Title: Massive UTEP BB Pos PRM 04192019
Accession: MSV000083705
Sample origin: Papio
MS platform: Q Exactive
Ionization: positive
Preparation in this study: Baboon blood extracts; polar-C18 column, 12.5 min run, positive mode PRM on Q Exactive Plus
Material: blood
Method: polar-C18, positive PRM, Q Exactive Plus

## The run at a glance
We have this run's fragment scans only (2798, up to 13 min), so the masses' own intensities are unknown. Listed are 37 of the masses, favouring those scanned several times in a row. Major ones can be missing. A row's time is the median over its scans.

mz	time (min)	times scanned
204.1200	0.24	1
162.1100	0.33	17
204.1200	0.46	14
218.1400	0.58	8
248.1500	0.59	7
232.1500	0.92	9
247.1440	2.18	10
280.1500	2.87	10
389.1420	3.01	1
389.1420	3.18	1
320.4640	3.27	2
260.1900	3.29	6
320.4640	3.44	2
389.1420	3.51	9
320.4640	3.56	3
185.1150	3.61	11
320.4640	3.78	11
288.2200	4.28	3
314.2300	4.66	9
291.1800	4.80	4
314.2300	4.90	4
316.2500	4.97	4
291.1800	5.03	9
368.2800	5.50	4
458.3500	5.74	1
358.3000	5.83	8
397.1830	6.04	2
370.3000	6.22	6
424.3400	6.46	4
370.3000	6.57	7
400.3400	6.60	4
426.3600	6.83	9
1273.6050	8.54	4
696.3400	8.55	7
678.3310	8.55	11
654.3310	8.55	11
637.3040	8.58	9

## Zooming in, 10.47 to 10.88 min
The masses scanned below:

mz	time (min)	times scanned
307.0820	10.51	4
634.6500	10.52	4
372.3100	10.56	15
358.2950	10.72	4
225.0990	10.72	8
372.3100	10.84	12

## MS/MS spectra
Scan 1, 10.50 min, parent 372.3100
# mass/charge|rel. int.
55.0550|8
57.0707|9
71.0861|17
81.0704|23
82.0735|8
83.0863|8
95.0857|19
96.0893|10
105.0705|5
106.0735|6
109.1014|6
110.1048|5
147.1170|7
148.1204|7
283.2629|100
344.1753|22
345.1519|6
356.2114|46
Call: Ion formula probably C21H42NO4+. Confidence 0.63.
Assigned peaks: 283.2629 C18H35O2+ (C3H7NO2 lost); 147.1170 C11H15+; 109.1014 C8H13+; 105.0705 C8H9+; 95.0857 C7H11+; 83.0863 C6H11+; 81.0704 C6H9+; 71.0861 C5H11+; 57.0707 C4H9+; 55.0550 C4H7+

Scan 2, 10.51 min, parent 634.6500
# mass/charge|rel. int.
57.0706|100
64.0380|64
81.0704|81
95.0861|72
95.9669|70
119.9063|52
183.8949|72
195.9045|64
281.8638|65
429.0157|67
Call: Ion formula probably C42H84NO2+.

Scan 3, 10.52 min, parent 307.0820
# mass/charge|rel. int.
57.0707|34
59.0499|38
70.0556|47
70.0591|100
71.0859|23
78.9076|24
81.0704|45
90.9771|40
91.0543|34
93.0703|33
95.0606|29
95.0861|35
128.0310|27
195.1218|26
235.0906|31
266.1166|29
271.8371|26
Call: Ion formula probably C16H11N4O3+. This spectrum alone may not be enough to confirm it.

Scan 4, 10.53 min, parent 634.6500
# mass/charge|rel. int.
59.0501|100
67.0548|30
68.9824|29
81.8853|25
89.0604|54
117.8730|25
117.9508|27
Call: Ion formula probably C42H84NO2+. Confidence 0.52.
Assigned peaks: 67.0548 C5H7+; 59.0501 C3H7O+

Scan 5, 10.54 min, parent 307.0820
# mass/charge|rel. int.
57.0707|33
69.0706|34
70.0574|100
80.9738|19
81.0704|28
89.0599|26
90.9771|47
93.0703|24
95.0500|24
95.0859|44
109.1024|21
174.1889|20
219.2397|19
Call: By mass alone: 109.1024 C8H13+, 95.0859 C7H11+, 93.0703 C7H9+, 89.0599 C4H9O2+, 81.0704 C6H9+, 69.0706 C5H9+, 57.0707 C4H9+.

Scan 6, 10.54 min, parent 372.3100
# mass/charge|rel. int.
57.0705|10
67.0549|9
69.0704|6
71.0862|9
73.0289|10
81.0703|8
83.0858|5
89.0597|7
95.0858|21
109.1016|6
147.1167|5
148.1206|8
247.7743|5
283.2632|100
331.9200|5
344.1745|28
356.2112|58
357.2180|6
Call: Ion formula probably C21H42NO4+. Confidence 0.63.
Assigned peaks: 283.2632 C18H35O2+ (C3H7NO2 lost); 147.1167 C11H15+; 109.1016 C8H13+; 95.0858 C7H11+; 83.0858 C6H11+; 81.0703 C6H9+; 73.0289 C3H5O2+; 71.0862 C5H11+; 69.0704 C5H9+; 67.0549 C5H7+; 57.0705 C4H9+

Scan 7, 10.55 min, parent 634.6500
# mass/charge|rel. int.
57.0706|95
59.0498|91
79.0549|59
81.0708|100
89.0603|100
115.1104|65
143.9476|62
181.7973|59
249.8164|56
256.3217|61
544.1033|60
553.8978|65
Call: Ion formula probably C42H84NO2+. A better scan would help confirm this. Confidence 0.71.
Assigned peaks: 81.0708 C6H9+; 79.0549 C6H7+; 59.0498 C3H7O+; 57.0706 C4H9+

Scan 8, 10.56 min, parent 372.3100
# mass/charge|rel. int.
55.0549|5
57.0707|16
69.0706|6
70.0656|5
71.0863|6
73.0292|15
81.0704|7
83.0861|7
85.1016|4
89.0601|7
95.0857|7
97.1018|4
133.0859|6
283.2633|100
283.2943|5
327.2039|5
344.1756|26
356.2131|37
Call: Ion formula probably C21H42NO4+. A better scan would help confirm this. Confidence 0.84.
Assigned peaks: 283.2633 C18H35O2+ (C3H7NO2 lost); 97.1018 C7H13+; 95.0857 C7H11+; 85.1016 C6H13+; 83.0861 C6H11+; 81.0704 C6H9+; 73.0292 C3H5O2+; 71.0863 C5H11+; 70.0656 C4H8N+; 69.0706 C5H9+; 57.0707 C4H9+; 55.0549 C4H7+

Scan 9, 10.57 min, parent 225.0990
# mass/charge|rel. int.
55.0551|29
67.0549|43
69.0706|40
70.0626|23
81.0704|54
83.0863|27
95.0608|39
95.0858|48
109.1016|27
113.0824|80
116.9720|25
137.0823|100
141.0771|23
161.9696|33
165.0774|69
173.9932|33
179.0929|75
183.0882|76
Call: Ion C9H13N4O3+, likely [M+H]+ of C9H12N4O3; structure open. A better scan would help confirm this. Confidence 0.78.
Assigned peaks: 183.0882 C7H11N4O2+ (C2H2O lost); 179.0929 C8H11N4O+ (CH2O2 lost); 165.0774 C7H9N4O+ (C2H4O2 lost); 141.0771 C5H9N4O+ (C4H4O2 lost); 137.0823 C6H9N4+ (C3H4O3 lost); 113.0824 C4H9N4+; 95.0858 C7H11+; 95.0608 C5H7N2+; 83.0863 C6H11+; 81.0704 C6H9+; 69.0706 C5H9+; 67.0549 C5H7+; 55.0551 C4H7+

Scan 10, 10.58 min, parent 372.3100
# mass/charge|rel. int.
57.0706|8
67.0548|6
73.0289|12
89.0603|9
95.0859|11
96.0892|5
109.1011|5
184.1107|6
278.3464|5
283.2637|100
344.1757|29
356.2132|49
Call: Ion formula probably C21H42NO4+. A better scan would help confirm this. Confidence 0.84.
Assigned peaks: 283.2637 C18H35O2+ (C3H7NO2 lost); 109.1011 C8H13+; 95.0859 C7H11+; 73.0289 C3H5O2+; 67.0548 C5H7+; 57.0706 C4H9+

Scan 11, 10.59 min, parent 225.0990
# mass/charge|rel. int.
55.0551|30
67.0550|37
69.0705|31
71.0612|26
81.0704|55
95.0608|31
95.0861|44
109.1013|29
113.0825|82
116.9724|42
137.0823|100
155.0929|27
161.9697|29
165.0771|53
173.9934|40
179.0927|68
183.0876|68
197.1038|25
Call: Ion C9H13N4O3+, likely [M+H]+ of C9H12N4O3; structure open. A better scan would help confirm this. Confidence 0.79.
Assigned peaks: 197.1038 C8H13N4O2+ (CO lost); 183.0876 C7H11N4O2+ (C2H2O lost); 179.0927 C8H11N4O+ (CH2O2 lost); 165.0771 C7H9N4O+ (C2H4O2 lost); 155.0929 C6H11N4O+ (C3H2O2 lost); 137.0823 C6H9N4+ (C3H4O3 lost); 113.0825 C4H9N4+; 95.0861 C7H11+; 95.0608 C5H7N2+; 81.0704 C6H9+; 71.0612 C3H7N2+; 69.0705 C5H9+; 67.0550 C5H7+; 55.0551 C4H7+

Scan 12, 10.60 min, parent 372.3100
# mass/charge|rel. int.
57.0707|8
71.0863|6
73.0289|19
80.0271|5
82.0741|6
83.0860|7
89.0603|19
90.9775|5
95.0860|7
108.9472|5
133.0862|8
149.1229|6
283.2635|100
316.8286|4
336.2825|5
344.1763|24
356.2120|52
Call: Ion formula probably C21H42NO4+. A better scan would help confirm this. Confidence 0.83.
Assigned peaks: 283.2635 C18H35O2+ (C3H7NO2 lost); 95.0860 C7H11+; 83.0860 C6H11+; 73.0289 C3H5O2+; 71.0863 C5H11+; 57.0707 C4H9+

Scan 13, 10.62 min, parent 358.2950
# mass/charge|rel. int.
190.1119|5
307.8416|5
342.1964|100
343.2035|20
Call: Ion formula probably C20H40NO4+. Another ion of the same compound would help confirm this.

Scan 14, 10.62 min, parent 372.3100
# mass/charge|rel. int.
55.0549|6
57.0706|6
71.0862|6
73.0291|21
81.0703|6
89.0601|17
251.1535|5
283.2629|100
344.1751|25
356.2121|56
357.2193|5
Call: Ion formula probably C21H42NO4+. A better scan would help confirm this. Confidence 0.82.
Assigned peaks: 283.2629 C18H35O2+ (C3H7NO2 lost); 81.0703 C6H9+; 73.0291 C3H5O2+; 71.0862 C5H11+; 57.0706 C4H9+; 55.0549 C4H7+

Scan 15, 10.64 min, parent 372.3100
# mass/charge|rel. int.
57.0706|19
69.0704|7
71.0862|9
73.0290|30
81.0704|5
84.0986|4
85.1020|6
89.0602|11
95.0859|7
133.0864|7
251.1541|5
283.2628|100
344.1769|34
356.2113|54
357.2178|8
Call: Ion formula probably C21H42NO4+. A better scan would help confirm this. Confidence 0.83.
Assigned peaks: 283.2628 C18H35O2+ (C3H7NO2 lost); 95.0859 C7H11+; 85.1020 C6H13+; 81.0704 C6H9+; 73.0290 C3H5O2+; 71.0862 C5H11+; 69.0704 C5H9+; 57.0706 C4H9+

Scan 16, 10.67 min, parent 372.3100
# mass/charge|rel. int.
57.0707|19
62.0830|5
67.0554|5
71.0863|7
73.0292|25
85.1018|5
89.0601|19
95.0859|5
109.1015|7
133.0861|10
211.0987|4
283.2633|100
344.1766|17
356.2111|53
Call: Ion formula probably C21H42NO4+. A better scan would help confirm this. Confidence 0.73.
Assigned peaks: 283.2633 C18H35O2+ (C3H7NO2 lost); 109.1015 C8H13+; 95.0859 C7H11+; 85.1018 C6H13+; 73.0292 C3H5O2+; 71.0863 C5H11+; 67.0554 C5H7+; 57.0707 C4H9+

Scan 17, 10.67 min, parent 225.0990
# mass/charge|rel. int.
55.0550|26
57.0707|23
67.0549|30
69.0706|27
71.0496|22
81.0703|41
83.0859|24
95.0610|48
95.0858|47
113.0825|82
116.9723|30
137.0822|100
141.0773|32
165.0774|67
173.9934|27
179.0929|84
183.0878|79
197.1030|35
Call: Ion C9H13N4O3+, likely [M+H]+ of C9H12N4O3; structure open. A better scan would help confirm this. Confidence 0.79.
Assigned peaks: 197.1030 C8H13N4O2+ (CO lost); 183.0878 C7H11N4O2+ (C2H2O lost); 179.0929 C8H11N4O+ (CH2O2 lost); 165.0774 C7H9N4O+ (C2H4O2 lost); 141.0773 C5H9N4O+ (C4H4O2 lost); 137.0822 C6H9N4+ (C3H4O3 lost); 113.0825 C4H9N4+; 95.0858 C7H11+; 95.0610 C5H7N2+; 83.0859 C6H11+; 81.0703 C6H9+; 71.0496 C4H7O+; 69.0706 C5H9+; 67.0549 C5H7+; 57.0707 C4H9+; 55.0550 C4H7+

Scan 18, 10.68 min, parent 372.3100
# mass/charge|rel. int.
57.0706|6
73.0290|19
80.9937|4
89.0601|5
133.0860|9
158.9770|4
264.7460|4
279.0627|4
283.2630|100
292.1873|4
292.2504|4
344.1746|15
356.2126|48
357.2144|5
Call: Ion formula probably C21H42NO4+. A better scan would help confirm this. Confidence 0.76.
Assigned peaks: 292.2504 C15H34NO4+ (C6H8 lost); 283.2630 C18H35O2+ (C3H7NO2 lost); 73.0290 C3H5O2+; 57.0706 C4H9+

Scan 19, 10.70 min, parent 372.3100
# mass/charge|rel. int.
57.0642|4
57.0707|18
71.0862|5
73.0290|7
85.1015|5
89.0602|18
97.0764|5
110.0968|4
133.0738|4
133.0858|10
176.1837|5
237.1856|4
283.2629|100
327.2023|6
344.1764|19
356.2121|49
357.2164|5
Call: Ion formula probably C21H42NO4+. A better scan would help confirm this. Confidence 0.80.
Assigned peaks: 283.2629 C18H35O2+ (C3H7NO2 lost); 110.0968 C7H12N+; 85.1015 C6H13+; 73.0290 C3H5O2+; 71.0862 C5H11+; 57.0707 C4H9+

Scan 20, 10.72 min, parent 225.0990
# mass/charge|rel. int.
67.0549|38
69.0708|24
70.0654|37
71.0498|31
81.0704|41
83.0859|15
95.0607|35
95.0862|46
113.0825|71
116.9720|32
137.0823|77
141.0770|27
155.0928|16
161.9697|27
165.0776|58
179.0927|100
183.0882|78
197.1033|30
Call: Ion C9H13N4O3+, likely [M+H]+ of C9H12N4O3; structure open. A better scan would help confirm this. Confidence 0.79.
Assigned peaks: 197.1033 C8H13N4O2+ (CO lost); 183.0882 C7H11N4O2+ (C2H2O lost); 179.0927 C8H11N4O+ (CH2O2 lost); 165.0776 C7H9N4O+ (C2H4O2 lost); 155.0928 C6H11N4O+ (C3H2O2 lost); 141.0770 C5H9N4O+ (C4H4O2 lost); 137.0823 C6H9N4+ (C3H4O3 lost); 113.0825 C4H9N4+; 95.0862 C7H11+; 95.0607 C5H7N2+; 83.0859 C6H11+; 81.0704 C6H9+; 71.0498 C4H7O+; 70.0654 C4H8N+; 69.0708 C5H9+; 67.0549 C5H7+

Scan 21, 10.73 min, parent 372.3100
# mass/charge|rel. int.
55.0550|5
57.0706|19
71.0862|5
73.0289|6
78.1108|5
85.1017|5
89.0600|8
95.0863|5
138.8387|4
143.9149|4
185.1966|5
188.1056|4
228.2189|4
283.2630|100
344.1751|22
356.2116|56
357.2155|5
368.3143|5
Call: Ion formula probably C21H42NO4+. A better scan would help confirm this. Confidence 0.74.
Assigned peaks: 283.2630 C18H35O2+ (C3H7NO2 lost); 95.0863 C7H11+; 85.1017 C6H13+; 73.0289 C3H5O2+; 71.0862 C5H11+; 57.0706 C4H9+; 55.0550 C4H7+

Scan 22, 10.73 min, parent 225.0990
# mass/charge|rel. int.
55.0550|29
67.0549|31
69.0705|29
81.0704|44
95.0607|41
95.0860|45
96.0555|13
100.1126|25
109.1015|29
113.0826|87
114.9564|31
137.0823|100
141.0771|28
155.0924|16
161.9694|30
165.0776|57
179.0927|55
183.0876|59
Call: Ion C9H13N4O3+, likely [M+H]+ of C9H12N4O3; structure open. A better scan would help confirm this. Confidence 0.79.
Assigned peaks: 183.0876 C7H11N4O2+ (C2H2O lost); 179.0927 C8H11N4O+ (CH2O2 lost); 165.0776 C7H9N4O+ (C2H4O2 lost); 155.0924 C6H11N4O+ (C3H2O2 lost); 141.0771 C5H9N4O+ (C4H4O2 lost); 137.0823 C6H9N4+ (C3H4O3 lost); 113.0826 C4H9N4+; 96.0555 C4H6N3+; 95.0860 C7H11+; 95.0607 C5H7N2+; 81.0704 C6H9+; 69.0705 C5H9+; 67.0549 C5H7+; 55.0550 C4H7+

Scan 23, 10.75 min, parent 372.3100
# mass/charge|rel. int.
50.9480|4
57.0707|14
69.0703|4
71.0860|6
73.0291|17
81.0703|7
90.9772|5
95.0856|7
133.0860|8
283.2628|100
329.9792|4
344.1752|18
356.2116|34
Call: Ion formula probably C21H42NO4+. This spectrum alone may not be enough to confirm it. Confidence 0.67.
Assigned peaks: 283.2628 C18H35O2+ (C3H7NO2 lost); 95.0856 C7H11+; 81.0703 C6H9+; 73.0291 C3H5O2+; 71.0860 C5H11+; 57.0707 C4H9+

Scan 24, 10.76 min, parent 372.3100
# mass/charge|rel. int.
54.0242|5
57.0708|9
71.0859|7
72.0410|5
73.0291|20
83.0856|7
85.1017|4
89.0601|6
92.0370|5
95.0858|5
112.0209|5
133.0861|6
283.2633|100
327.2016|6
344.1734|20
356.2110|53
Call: Ion formula probably C21H42NO4+. This spectrum alone may not be enough to confirm it. Confidence 0.62.
Assigned peaks: 283.2633 C18H35O2+ (C3H7NO2 lost); 95.0858 C7H11+; 85.1017 C6H13+; 83.0856 C6H11+; 73.0291 C3H5O2+; 71.0859 C5H11+; 57.0708 C4H9+

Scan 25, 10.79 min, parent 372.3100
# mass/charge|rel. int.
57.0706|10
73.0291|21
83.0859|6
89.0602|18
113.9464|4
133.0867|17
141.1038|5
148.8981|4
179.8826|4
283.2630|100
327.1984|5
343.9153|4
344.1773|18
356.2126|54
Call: Ion formula probably C21H42NO4+. This spectrum alone may not be enough to confirm it. Confidence 0.65.
Assigned peaks: 283.2630 C18H35O2+ (C3H7NO2 lost); 83.0859 C6H11+; 73.0291 C3H5O2+; 57.0706 C4H9+

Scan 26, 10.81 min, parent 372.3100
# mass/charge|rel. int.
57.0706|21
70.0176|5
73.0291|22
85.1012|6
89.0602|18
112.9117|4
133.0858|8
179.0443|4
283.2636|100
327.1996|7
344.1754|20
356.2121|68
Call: Ion formula probably C21H42NO4+. This spectrum alone may not be enough to confirm it. Confidence 0.66.
Assigned peaks: 283.2636 C18H35O2+ (C3H7NO2 lost); 85.1012 C6H13+; 73.0291 C3H5O2+; 57.0706 C4H9+

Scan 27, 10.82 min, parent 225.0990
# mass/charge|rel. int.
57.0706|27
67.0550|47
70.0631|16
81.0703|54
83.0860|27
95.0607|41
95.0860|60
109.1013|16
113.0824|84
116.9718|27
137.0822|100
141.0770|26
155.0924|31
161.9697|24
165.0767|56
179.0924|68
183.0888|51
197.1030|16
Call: Ion C9H13N4O3+, likely [M+H]+ of C9H12N4O3; structure open. A better scan would help confirm this. Confidence 0.77.
Assigned peaks: 197.1030 C8H13N4O2+ (CO lost); 183.0888 C7H11N4O2+ (C2H2O lost); 179.0924 C8H11N4O+ (CH2O2 lost); 165.0767 C7H9N4O+ (C2H4O2 lost); 155.0924 C6H11N4O+ (C3H2O2 lost); 141.0770 C5H9N4O+ (C4H4O2 lost); 137.0822 C6H9N4+ (C3H4O3 lost); 113.0824 C4H9N4+; 95.0860 C7H11+; 95.0607 C5H7N2+; 83.0860 C6H11+; 81.0703 C6H9+; 67.0550 C5H7+; 57.0706 C4H9+

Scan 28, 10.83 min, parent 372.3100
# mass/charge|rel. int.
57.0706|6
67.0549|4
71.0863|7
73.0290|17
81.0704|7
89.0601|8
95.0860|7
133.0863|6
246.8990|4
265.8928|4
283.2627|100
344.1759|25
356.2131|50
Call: Ion formula probably C21H42NO4+. This spectrum alone may not be enough to confirm it. Confidence 0.67.
Assigned peaks: 283.2627 C18H35O2+ (C3H7NO2 lost); 95.0860 C7H11+; 81.0704 C6H9+; 73.0290 C3H5O2+; 71.0863 C5H11+; 67.0549 C5H7+; 57.0706 C4H9+

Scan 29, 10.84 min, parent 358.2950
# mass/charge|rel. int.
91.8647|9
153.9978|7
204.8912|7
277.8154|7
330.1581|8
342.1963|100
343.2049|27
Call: Ion formula probably C20H40NO4+. Another ion of the same compound would help confirm this.

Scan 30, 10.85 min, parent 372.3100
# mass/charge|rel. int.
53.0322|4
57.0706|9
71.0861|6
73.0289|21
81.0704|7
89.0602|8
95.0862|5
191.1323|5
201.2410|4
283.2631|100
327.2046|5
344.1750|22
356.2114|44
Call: Ion formula probably C21H42NO4+. This spectrum alone may not be enough to confirm it. Confidence 0.69.
Assigned peaks: 283.2631 C18H35O2+ (C3H7NO2 lost); 95.0862 C7H11+; 81.0704 C6H9+; 73.0289 C3H5O2+; 71.0861 C5H11+; 57.0706 C4H9+

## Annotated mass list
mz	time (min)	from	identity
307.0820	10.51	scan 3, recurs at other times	tentatively C16H11N4O3+ (perhaps background, or a peak's tail)
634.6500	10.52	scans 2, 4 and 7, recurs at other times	tentatively C42H84NO2+ (perhaps background, or a peak's tail)
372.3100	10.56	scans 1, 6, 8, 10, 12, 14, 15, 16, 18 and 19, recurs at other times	tentatively C21H42NO4+ (perhaps background, or a peak's tail)
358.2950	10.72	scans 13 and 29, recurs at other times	tentatively C20H40NO4+ (perhaps background, or a peak's tail)
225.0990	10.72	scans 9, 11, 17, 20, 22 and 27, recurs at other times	probably C9H12N4O3 [M+H]+ (perhaps background, or a peak's tail)
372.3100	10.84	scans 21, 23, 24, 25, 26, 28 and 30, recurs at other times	tentatively C21H42NO4+ (perhaps background, or a peak's tail)